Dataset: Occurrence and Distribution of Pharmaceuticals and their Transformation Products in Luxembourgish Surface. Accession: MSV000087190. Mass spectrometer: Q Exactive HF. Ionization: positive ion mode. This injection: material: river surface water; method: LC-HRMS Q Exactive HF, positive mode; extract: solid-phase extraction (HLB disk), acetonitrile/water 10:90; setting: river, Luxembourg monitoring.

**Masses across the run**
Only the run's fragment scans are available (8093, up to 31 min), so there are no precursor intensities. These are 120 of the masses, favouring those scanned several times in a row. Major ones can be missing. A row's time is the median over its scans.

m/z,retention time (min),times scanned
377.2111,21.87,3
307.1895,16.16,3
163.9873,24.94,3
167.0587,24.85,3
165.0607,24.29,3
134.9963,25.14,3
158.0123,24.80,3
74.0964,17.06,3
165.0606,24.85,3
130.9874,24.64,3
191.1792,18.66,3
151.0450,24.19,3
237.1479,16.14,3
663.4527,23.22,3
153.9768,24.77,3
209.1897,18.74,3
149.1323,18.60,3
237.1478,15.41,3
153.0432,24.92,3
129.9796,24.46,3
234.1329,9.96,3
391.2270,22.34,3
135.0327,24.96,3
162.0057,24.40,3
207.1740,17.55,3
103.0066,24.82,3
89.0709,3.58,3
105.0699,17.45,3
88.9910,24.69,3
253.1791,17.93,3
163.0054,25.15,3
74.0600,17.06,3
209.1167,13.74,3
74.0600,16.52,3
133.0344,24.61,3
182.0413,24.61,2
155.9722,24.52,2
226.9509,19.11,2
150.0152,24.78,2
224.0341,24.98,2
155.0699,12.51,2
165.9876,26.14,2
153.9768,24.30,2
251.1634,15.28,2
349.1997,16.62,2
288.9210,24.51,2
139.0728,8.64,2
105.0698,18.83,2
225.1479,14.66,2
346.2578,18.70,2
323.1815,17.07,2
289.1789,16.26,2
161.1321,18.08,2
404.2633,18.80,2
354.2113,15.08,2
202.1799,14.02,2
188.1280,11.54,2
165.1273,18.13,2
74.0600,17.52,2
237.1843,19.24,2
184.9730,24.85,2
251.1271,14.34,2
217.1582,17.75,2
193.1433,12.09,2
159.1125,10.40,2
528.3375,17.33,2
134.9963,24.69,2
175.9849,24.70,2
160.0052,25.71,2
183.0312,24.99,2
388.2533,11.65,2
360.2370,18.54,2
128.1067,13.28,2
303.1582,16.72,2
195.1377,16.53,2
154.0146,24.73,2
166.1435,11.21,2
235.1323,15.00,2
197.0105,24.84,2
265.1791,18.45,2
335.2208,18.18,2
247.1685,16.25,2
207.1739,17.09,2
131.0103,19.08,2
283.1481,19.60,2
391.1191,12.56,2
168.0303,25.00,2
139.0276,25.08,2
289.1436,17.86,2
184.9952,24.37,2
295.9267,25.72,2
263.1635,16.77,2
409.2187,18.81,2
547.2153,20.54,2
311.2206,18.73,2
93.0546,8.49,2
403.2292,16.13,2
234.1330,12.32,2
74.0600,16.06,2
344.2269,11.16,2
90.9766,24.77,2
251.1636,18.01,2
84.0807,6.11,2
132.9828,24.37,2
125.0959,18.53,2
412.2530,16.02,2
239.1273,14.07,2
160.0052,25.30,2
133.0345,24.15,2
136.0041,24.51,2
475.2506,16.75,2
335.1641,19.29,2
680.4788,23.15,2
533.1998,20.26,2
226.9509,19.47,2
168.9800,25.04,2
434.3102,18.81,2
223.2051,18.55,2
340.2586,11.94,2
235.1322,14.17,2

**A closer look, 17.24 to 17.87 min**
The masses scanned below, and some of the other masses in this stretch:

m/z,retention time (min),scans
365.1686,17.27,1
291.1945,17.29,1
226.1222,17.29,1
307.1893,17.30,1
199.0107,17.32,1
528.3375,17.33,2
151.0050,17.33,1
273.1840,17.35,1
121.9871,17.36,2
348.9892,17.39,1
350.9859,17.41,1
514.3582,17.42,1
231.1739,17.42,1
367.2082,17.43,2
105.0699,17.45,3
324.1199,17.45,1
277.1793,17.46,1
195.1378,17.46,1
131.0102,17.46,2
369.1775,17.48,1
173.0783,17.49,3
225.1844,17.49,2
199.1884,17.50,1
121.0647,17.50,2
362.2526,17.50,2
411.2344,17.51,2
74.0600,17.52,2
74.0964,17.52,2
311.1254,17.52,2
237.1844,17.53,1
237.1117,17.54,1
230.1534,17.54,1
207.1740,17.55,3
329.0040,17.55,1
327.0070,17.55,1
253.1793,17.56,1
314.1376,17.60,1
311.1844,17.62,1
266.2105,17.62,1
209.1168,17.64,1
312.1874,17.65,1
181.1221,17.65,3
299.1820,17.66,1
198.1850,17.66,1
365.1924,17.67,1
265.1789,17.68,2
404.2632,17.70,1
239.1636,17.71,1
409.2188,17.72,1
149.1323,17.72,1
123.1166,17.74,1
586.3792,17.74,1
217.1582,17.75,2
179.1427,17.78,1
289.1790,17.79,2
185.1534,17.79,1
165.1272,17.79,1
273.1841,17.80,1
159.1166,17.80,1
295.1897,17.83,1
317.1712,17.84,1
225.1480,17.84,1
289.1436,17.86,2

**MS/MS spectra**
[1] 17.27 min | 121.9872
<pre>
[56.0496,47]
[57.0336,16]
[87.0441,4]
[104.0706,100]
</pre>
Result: Reads as inorganic or metal-containing ion. This scan alone may not settle the call.

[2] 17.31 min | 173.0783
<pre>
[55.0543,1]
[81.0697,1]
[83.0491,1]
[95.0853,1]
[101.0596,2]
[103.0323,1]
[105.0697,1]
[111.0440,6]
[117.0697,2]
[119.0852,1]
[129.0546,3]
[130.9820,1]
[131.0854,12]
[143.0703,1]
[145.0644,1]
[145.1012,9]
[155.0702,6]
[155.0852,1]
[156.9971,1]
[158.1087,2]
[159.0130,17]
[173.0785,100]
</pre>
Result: Ion formula probably C6H14NaO4+. Another ion of the same compound would help confirm this.

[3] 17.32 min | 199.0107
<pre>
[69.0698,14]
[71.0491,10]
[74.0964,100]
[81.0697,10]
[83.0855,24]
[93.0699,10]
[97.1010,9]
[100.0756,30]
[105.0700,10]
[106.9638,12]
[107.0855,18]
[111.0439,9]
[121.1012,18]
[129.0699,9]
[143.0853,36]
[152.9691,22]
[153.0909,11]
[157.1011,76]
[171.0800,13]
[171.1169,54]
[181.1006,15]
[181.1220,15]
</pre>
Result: Reads as nickel adduct ion (NiC4H13O5+). This scan alone may not settle the call.

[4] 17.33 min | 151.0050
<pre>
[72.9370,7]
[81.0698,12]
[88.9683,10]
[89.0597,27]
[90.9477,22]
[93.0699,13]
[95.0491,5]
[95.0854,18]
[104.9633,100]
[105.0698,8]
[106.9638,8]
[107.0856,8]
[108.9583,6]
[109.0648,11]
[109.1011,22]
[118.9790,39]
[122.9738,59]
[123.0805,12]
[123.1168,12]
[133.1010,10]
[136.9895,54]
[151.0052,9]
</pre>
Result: Reads as inorganic or metal-containing ion.

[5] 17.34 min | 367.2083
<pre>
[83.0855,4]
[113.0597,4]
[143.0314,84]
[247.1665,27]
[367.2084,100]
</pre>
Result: Ion C18H32NaO6+, likely [M+Na]+ of C18H32O6; structure open.
Peak formulas, by exact mass:
83.0855 C6H11+
113.0597 C6H9O2+
143.0314 C4H8NaO4+
247.1665 C14H24NaO2+
367.2084 precursor

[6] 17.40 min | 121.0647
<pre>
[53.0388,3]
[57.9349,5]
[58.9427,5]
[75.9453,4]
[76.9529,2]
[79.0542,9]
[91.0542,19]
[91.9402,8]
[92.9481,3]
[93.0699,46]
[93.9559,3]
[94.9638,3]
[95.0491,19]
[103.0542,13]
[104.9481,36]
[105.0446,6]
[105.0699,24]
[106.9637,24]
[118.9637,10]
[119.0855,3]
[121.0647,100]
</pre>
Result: The ion is C8H9O+.

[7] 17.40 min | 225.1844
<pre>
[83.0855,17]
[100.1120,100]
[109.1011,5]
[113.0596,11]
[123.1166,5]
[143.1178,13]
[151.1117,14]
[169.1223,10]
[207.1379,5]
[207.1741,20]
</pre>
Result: The ion is C14H25O2+.

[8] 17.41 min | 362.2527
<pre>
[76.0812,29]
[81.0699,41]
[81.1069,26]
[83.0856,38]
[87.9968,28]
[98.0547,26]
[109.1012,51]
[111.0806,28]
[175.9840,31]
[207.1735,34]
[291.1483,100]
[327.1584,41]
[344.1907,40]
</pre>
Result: Elutes with scan 5, and the two masses fit one molecule, C18H32O6, as [M+Na]+ there and [M+NH4]+ here. The ion is then C18H36NO6+.

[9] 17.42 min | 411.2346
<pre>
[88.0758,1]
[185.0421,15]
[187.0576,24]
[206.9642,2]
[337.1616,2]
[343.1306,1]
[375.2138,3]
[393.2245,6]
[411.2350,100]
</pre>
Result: Ion formula probably C20H36NaO7+.
Peak formulas, by exact mass:
185.0421 C6H10NaO5+
187.0576 C6H12NaO5+
337.1616 C16H26NaO6+ (C4H10O lost)
393.2245 C20H34NaO6+ (H2O lost)
411.2350 precursor

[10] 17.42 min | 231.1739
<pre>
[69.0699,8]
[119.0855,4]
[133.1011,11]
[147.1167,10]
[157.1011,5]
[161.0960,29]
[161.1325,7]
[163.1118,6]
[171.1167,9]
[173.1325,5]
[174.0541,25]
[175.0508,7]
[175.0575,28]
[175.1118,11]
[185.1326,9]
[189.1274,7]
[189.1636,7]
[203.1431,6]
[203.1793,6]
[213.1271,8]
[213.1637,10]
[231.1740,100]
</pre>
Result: Ion C16H23O+, likely [M+H-H2O]+ of C16H24O2; structure open. This scan alone may not settle the call.
Peak formulas, by exact mass:
69.0699 C5H9+
119.0855 C9H11+
133.1011 C10H13+ (C6H10O lost)
147.1167 C11H15+ (C5H8O lost)
157.1011 C12H13+ (C4H10O lost)
161.0960 C11H13O+ (C5H10 lost)
161.1325 C12H17+ (C4H6O lost)
163.1118 C11H15O+ (C5H8 lost)
171.1167 C13H15+ (C3H8O lost)
173.1325 C13H17+ (C3H6O lost)
175.1118 C12H15O+ (C4H8 lost)
185.1326 C14H17+ (C2H6O lost)
189.1274 C13H17O+ (C3H6 lost)
189.1636 C14H21+ (C2H2O lost)
203.1431 C14H19O+ (C2H4 lost)
203.1793 C15H23+ (CO lost)
213.1637 C16H21+ (H2O lost)
231.1740 precursor

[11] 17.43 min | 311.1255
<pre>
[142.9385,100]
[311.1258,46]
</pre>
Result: Ion formula probably C17H20NaO4+. Another ion of the same compound would help confirm this. Some main peaks are unassigned, so the spectrum may be mixed.

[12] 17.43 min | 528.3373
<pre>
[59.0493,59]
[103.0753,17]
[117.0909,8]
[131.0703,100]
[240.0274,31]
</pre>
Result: Ion C24H50NO11+, likely [M+NH4]+ of C24H46O11; structure open.
Peak formulas, by exact mass:
59.0493 C3H7O+
103.0753 C5H11O2+
117.0909 C6H13O2+
131.0703 C6H11O3+

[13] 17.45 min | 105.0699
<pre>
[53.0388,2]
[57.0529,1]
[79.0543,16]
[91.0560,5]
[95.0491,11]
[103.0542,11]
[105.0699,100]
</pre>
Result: The ion is C8H9+.

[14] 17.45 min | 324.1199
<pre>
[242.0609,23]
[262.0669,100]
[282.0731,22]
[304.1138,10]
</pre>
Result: Level 2: Flutolanil | C17H16F3NO2 | [M+H]+ | CC(C)Oc1cccc(NC(=O)c2ccccc2C(F)(F)F)c1.
Peak formulas, by exact mass:
262.0669 C14H10F2NO2+ (C3H7F lost)
282.0731 C14H11F3NO2+ (C3H6 lost)
304.1138 C17H16F2NO2+ (HF lost)

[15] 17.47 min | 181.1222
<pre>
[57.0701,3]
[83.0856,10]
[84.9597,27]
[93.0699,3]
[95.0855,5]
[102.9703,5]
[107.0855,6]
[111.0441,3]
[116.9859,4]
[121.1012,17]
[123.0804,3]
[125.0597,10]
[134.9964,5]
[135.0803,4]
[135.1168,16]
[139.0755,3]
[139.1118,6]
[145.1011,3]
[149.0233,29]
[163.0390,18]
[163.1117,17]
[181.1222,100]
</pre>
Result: Ion C11H17O2+, likely [M+H]+ of C11H16O2; structure open.
Candidates for C11H16O2 [M+H]+, with the chance of each:
Dihydroactinidiolide, CC1(C)CCCC2(C)OC(=O)C=C12 (0.12)
none of these (0.88)
Peak formulas, by exact mass:
57.0701 C4H9+
83.0856 C6H11+ (C5H6O2 lost)
93.0699 C7H9+ (C4H8O2 lost)
95.0855 C7H11+ (C4H6O2 lost)
107.0855 C8H11+ (C3H6O2 lost)
111.0441 C6H7O2+ (C5H10 lost)
121.1012 C9H13+ (C2H4O2 lost)
123.0804 C8H11O+ (C3H6O lost)
125.0597 C7H9O2+ (C4H8 lost)
135.0803 C9H11O+ (C2H6O lost)
135.1168 C10H15+ (CH2O2 lost)
139.0755 C8H11O2+ (C3H6 lost)
139.1118 C9H15O+ (C2H2O lost)
145.1011 C11H13+ (2 H2O lost)
163.1117 C11H15O+ (H2O lost)
181.1222 precursor

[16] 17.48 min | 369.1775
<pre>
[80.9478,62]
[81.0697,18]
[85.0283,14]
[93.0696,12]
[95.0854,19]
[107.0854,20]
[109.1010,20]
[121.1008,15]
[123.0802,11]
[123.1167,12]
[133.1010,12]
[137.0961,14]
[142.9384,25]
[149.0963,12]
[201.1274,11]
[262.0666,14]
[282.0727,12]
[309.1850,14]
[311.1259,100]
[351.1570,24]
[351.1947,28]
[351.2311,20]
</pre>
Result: By mass alone: 149.0963 C10H13O+, 137.0961 C9H13O+, 133.1010 C10H13+, 123.1167 C9H15+, 123.0802 C8H11O+, 121.1008 C9H13+, 109.1010 C8H13+, 107.0854 C8H11+, 95.0854 C7H11+, 93.0696 C7H9+, 85.0283 C4H5O2+, 81.0697 C6H9+. No formula scored well. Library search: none.

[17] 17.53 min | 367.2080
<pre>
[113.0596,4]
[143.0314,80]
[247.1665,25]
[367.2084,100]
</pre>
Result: Ion C18H32NaO6+, likely [M+Na]+ of C18H32O6; structure open.
Peak formulas, by exact mass:
113.0596 C6H9O2+
143.0314 C4H8NaO4+
247.1665 C14H24NaO2+
367.2084 precursor

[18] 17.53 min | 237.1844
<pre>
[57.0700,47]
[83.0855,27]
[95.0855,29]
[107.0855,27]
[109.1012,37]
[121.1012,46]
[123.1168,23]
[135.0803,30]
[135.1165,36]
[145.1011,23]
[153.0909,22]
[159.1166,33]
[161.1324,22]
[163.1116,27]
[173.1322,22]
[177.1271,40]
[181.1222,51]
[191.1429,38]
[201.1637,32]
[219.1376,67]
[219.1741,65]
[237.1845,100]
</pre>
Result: Ion C15H25O2+, likely [M+H]+ of C15H24O2; structure open.
Peak formulas, by exact mass:
57.0700 C4H9+
83.0855 C6H11+
95.0855 C7H11+
107.0855 C8H11+
109.1012 C8H13+
121.1012 C9H13+
123.1168 C9H15+
135.0803 C9H11O+
135.1165 C10H15+
153.0909 C9H13O2+ (C6H12 lost)
159.1166 C12H15+
161.1324 C12H17+ (C3H8O2 lost)
163.1116 C11H15O+ (C4H10O lost)
173.1322 C13H17+
177.1271 C12H17O+ (C3H8O lost)
181.1222 C11H17O2+ (C4H8 lost)
191.1429 C13H19O+ (C2H6O lost)
201.1637 C15H21+ (2 H2O lost)
219.1741 C15H23O+ (H2O lost)
237.1845 precursor

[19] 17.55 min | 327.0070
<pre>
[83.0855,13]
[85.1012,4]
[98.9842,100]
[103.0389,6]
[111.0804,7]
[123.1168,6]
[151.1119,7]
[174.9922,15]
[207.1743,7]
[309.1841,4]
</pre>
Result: The ion is C9H19Cl3O4P+. Likely class: Organic phosphoric acids and derivatives.
Peak formulas, by exact mass:
83.0855 C6H11+
85.1012 C6H13+
111.0804 C7H11O+
123.1168 C9H15+

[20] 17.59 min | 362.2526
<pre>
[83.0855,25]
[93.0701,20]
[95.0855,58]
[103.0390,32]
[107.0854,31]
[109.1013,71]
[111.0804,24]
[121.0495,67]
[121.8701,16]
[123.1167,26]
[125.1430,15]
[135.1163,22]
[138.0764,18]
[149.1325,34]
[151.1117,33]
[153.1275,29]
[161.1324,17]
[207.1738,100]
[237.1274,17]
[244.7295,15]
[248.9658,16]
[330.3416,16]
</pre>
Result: This mass peaks at the same time as that of scan 5, and together they fit one molecule, C18H32O6, as [M+Na]+ there and [M+NH4]+ here. That would make the ion C18H36NO6+.
Peak formulas, by exact mass:
83.0855 C6H11+
93.0701 C7H9+
95.0855 C7H11+
103.0390 C4H7O3+
107.0854 C8H11+
109.1013 C8H13+
111.0804 C7H11O+
121.0495 C4H9O4+
123.1167 C9H15+
135.1163 C10H15+
149.1325 C11H17+
151.1117 C10H15O+
153.1275 C10H17O+
161.1324 C12H17+

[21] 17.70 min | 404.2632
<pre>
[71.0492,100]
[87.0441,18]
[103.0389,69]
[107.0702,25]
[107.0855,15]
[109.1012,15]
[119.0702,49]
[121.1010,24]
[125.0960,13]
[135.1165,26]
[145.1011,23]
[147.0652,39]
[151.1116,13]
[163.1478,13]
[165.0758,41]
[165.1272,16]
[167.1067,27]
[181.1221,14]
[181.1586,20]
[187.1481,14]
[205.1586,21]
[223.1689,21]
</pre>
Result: Ranked ion formulas (unconfirmed): C20H38NO7+ 0.83. If right, neutral C20H34O7, [M+NH4]+. Under C20H38NO7+: peaks explained: 223.1689 C14H23O2+, 205.1586 C14H21O+, 187.1481 C14H19+, 181.1586 C12H21O+, 181.1221 C11H17O2+, 167.1067 C10H15O2+, 165.1272 C11H17O+, 165.0758 C6H13O5+, 163.1478 C12H19+, 151.1116 C10H15O+, 147.0652 C6H11O4+, 145.1011 C11H13+, 135.1165 C10H15+, 125.0960 C8H13O+, 121.1010 C9H13+, 119.0702 C5H11O3+, 109.1012 C8H13+, 107.0855 C8H11+, 107.0702 C4H11O3+, 103.0389 C4H7O3+, 87.0441 C4H7O2+, 71.0492 C4H7O+. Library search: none.

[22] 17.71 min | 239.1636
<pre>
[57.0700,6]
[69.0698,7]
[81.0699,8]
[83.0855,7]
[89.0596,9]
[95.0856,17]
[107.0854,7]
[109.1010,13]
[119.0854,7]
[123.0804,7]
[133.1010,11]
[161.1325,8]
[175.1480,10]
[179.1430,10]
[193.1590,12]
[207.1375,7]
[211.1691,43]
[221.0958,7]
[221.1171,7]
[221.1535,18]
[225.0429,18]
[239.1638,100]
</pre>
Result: The ion is C14H23O3+.
Peak formulas, by exact mass:
57.0700 C4H9+
69.0698 C5H9+
81.0699 C6H9+
83.0855 C6H11+
95.0856 C7H11+
107.0854 C8H11+
109.1010 C8H13+
119.0854 C9H11+
123.0804 C8H11O+
133.1010 C10H13+
161.1325 C12H17+ (C2H6O3 lost)
175.1480 C13H19+ (CH2O2 + H2O lost)
179.1430 C12H19O+ (C2H4O2 lost)
193.1590 C13H21O+ (CH2O2 lost)
207.1375 C13H19O2+ (CH4O lost)
211.1691 C13H23O2+ (CO lost)
221.1535 C14H21O2+ (H2O lost)
239.1638 precursor

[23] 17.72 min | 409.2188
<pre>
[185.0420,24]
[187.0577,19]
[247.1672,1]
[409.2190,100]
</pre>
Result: Ion formula probably C20H34NaO7+.
Peak formulas, by exact mass:
185.0420 C6H10NaO5+
187.0577 C6H12NaO5+
247.1672 C14H24NaO2+
409.2190 precursor

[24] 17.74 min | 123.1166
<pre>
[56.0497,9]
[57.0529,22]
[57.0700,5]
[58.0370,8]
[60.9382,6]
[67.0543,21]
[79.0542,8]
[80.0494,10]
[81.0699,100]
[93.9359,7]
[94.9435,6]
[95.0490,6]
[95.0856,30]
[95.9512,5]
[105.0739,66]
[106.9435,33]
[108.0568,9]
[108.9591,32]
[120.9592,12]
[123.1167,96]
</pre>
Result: The ion is C9H15+.

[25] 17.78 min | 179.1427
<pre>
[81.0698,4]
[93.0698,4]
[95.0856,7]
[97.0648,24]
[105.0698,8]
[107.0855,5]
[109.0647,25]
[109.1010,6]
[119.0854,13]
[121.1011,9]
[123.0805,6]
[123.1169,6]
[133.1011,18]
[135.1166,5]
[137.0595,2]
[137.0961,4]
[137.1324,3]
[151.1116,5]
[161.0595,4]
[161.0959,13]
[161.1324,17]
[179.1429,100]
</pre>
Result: The ion is C12H19O+.
Peak formulas, by exact mass:
81.0698 C6H9+ (C6H10O lost)
93.0698 C7H9+ (C5H10O lost)
95.0856 C7H11+ (C5H8O lost)
97.0648 C6H9O+ (C6H10 lost)
105.0698 C8H9+ (C4H10O lost)
107.0855 C8H11+ (C4H8O lost)
109.0647 C7H9O+ (C5H10 lost)
109.1010 C8H13+ (C4H6O lost)
119.0854 C9H11+ (C3H8O lost)
121.1011 C9H13+ (C3H6O lost)
123.0805 C8H11O+ (C4H8 lost)
123.1169 C9H15+ (C3H4O lost)
133.1011 C10H13+ (C2H6O lost)
135.1166 C10H15+ (C2H4O lost)
137.0961 C9H13O+ (C3H6 lost)
137.1324 C10H17+ (C2H2O lost)
151.1116 C10H15O+ (C2H4 lost)
161.1324 C12H17+ (H2O lost)
179.1429 precursor

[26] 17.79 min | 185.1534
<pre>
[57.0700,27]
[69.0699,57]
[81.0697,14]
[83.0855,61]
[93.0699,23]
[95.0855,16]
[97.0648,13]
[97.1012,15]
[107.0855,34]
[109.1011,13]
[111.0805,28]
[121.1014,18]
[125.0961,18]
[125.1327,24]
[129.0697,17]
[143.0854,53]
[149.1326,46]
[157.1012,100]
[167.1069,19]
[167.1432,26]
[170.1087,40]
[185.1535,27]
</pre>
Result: Ion C11H21O2+, likely [M+H]+ of C11H20O2; structure open.
Peak formulas, by exact mass:
57.0700 C4H9+
69.0699 C5H9+
81.0697 C6H9+
83.0855 C6H11+
93.0699 C7H9+
95.0855 C7H11+ (C4H10O2 lost)
97.0648 C6H9O+ (C5H12O lost)
97.1012 C7H13+ (C4H8O2 lost)
107.0855 C8H11+
109.1011 C8H13+ (C3H8O2 lost)
111.0805 C7H11O+ (C4H10O lost)
121.1014 C9H13+
125.0961 C8H13O+ (C3H8O lost)
125.1327 C9H17+ (C2H4O2 lost)
149.1326 C11H17+ (2 H2O lost)
167.1432 C11H19O+ (H2O lost)
185.1535 precursor

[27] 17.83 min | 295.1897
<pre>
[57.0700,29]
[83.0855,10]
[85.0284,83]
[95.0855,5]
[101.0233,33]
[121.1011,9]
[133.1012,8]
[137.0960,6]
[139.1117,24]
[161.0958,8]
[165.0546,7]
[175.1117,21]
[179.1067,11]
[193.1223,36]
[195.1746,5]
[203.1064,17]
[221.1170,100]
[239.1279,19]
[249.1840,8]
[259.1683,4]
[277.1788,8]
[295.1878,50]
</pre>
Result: Ion C17H27O4+, likely [M+H]+ of C17H26O4; structure open.
Peak formulas, by exact mass:
57.0700 C4H9+
83.0855 C6H11+
85.0284 C4H5O2+
95.0855 C7H11+
101.0233 C4H5O3+
121.1011 C9H13+
133.1012 C10H13+
137.0960 C9H13O+
139.1117 C9H15O+
161.0958 C11H13O+
165.0546 C9H9O3+
175.1117 C12H15O+
179.1067 C11H15O2+
193.1223 C12H17O2+
195.1746 C13H23O+
221.1170 C13H17O3+ (C4H10O lost)
239.1279 C13H19O4+ (C4H8 lost)
249.1840 C16H25O2+ (CH2O2 lost)
259.1683 C17H23O2+ (2 H2O lost)
277.1788 C17H25O3+ (H2O lost)
295.1878 precursor

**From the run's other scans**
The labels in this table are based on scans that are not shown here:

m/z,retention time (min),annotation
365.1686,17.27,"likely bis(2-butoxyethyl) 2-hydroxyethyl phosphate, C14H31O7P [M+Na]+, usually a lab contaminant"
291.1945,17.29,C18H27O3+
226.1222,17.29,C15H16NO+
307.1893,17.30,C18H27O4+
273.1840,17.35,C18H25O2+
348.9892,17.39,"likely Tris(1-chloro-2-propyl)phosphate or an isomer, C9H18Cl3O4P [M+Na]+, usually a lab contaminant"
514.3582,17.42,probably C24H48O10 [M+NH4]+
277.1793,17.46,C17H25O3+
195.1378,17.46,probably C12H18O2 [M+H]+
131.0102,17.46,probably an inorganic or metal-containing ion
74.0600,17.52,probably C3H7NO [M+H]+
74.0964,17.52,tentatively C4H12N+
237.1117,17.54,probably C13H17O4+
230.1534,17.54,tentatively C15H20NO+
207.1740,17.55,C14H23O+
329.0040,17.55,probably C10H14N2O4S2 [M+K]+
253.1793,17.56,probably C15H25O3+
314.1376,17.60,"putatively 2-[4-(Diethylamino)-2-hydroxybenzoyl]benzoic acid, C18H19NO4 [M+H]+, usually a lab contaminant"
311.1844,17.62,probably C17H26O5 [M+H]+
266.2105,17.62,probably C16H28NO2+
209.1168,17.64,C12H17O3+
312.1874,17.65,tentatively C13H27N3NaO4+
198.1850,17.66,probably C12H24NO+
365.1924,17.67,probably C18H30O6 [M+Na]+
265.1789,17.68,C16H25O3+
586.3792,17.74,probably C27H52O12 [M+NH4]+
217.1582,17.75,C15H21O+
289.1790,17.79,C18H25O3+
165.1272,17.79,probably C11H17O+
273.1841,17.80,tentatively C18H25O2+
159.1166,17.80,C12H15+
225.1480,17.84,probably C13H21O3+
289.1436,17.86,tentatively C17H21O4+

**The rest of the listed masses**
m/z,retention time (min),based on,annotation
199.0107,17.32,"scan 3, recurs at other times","probably a nickel adduct ion (perhaps background, or a peak's tail)"
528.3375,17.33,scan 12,probably C24H46O11 [M+NH4]+
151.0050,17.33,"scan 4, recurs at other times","probably an inorganic or metal-containing ion (perhaps background, or a peak's tail)"
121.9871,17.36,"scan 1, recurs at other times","probably an inorganic or metal-containing ion (perhaps background, or a peak's tail)"
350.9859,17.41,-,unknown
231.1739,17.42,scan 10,probably C16H24O2 [M+H-H2O]+
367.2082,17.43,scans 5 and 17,probably C18H32O6 [M+Na]+
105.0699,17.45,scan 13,probably C8H9+
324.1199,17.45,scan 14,"putatively Flutolanil, C17H16F3NO2 [M+H]+"
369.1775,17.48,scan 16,unknown
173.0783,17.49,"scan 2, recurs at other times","tentatively C6H14NaO4+ (perhaps background, or a peak's tail)"
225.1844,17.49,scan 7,probably C14H25O2+
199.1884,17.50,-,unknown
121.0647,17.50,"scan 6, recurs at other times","probably C8H9O+ (perhaps background, or a peak's tail)"
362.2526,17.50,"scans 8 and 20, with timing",probably [M+NH4]+ of the molecule that gives 367.2082 (C18H32O6)
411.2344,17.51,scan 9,tentatively C20H36NaO7+
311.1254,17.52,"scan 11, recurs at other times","tentatively C17H20NaO4+ (the spectrum may be mixed) (perhaps background, or a peak's tail)"
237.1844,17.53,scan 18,probably C15H24O2 [M+H]+
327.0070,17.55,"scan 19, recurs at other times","C9H19Cl3O4P+ (perhaps background, or a peak's tail)"
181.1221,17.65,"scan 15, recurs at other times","probably C11H16O2 [M+H]+ (perhaps background, or a peak's tail)"
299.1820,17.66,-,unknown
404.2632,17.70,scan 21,unknown
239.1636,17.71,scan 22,C14H23O3+
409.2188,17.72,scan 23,tentatively C20H34NaO7+
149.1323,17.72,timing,probably [M+H-2H2O]+ of the molecule that gives 185.1534 (C11H20O2)
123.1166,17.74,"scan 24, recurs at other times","probably C9H15+ (perhaps background, or a peak's tail)"
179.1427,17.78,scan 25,C12H19O+
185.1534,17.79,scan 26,probably C11H20O2 [M+H]+
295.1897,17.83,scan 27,probably C17H26O4 [M+H]+
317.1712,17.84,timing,probably [M+Na]+ of the molecule that gives 295.1897 (C17H26O4)

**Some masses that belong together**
- At 17.43 min, 2 masses probably come from one molecule, C18H32O6: 367.2082 [M+Na]+ and 362.2526 [M+NH4]+.
- At 17.79 min, 2 masses probably come from one molecule, C11H20O2: 185.1534 [M+H]+ and 149.1323 [M+H-2H2O]+.
- At 17.83 min, 2 masses probably come from one molecule, C17H26O4: 295.1897 [M+H]+ and 317.1712 [M+Na]+.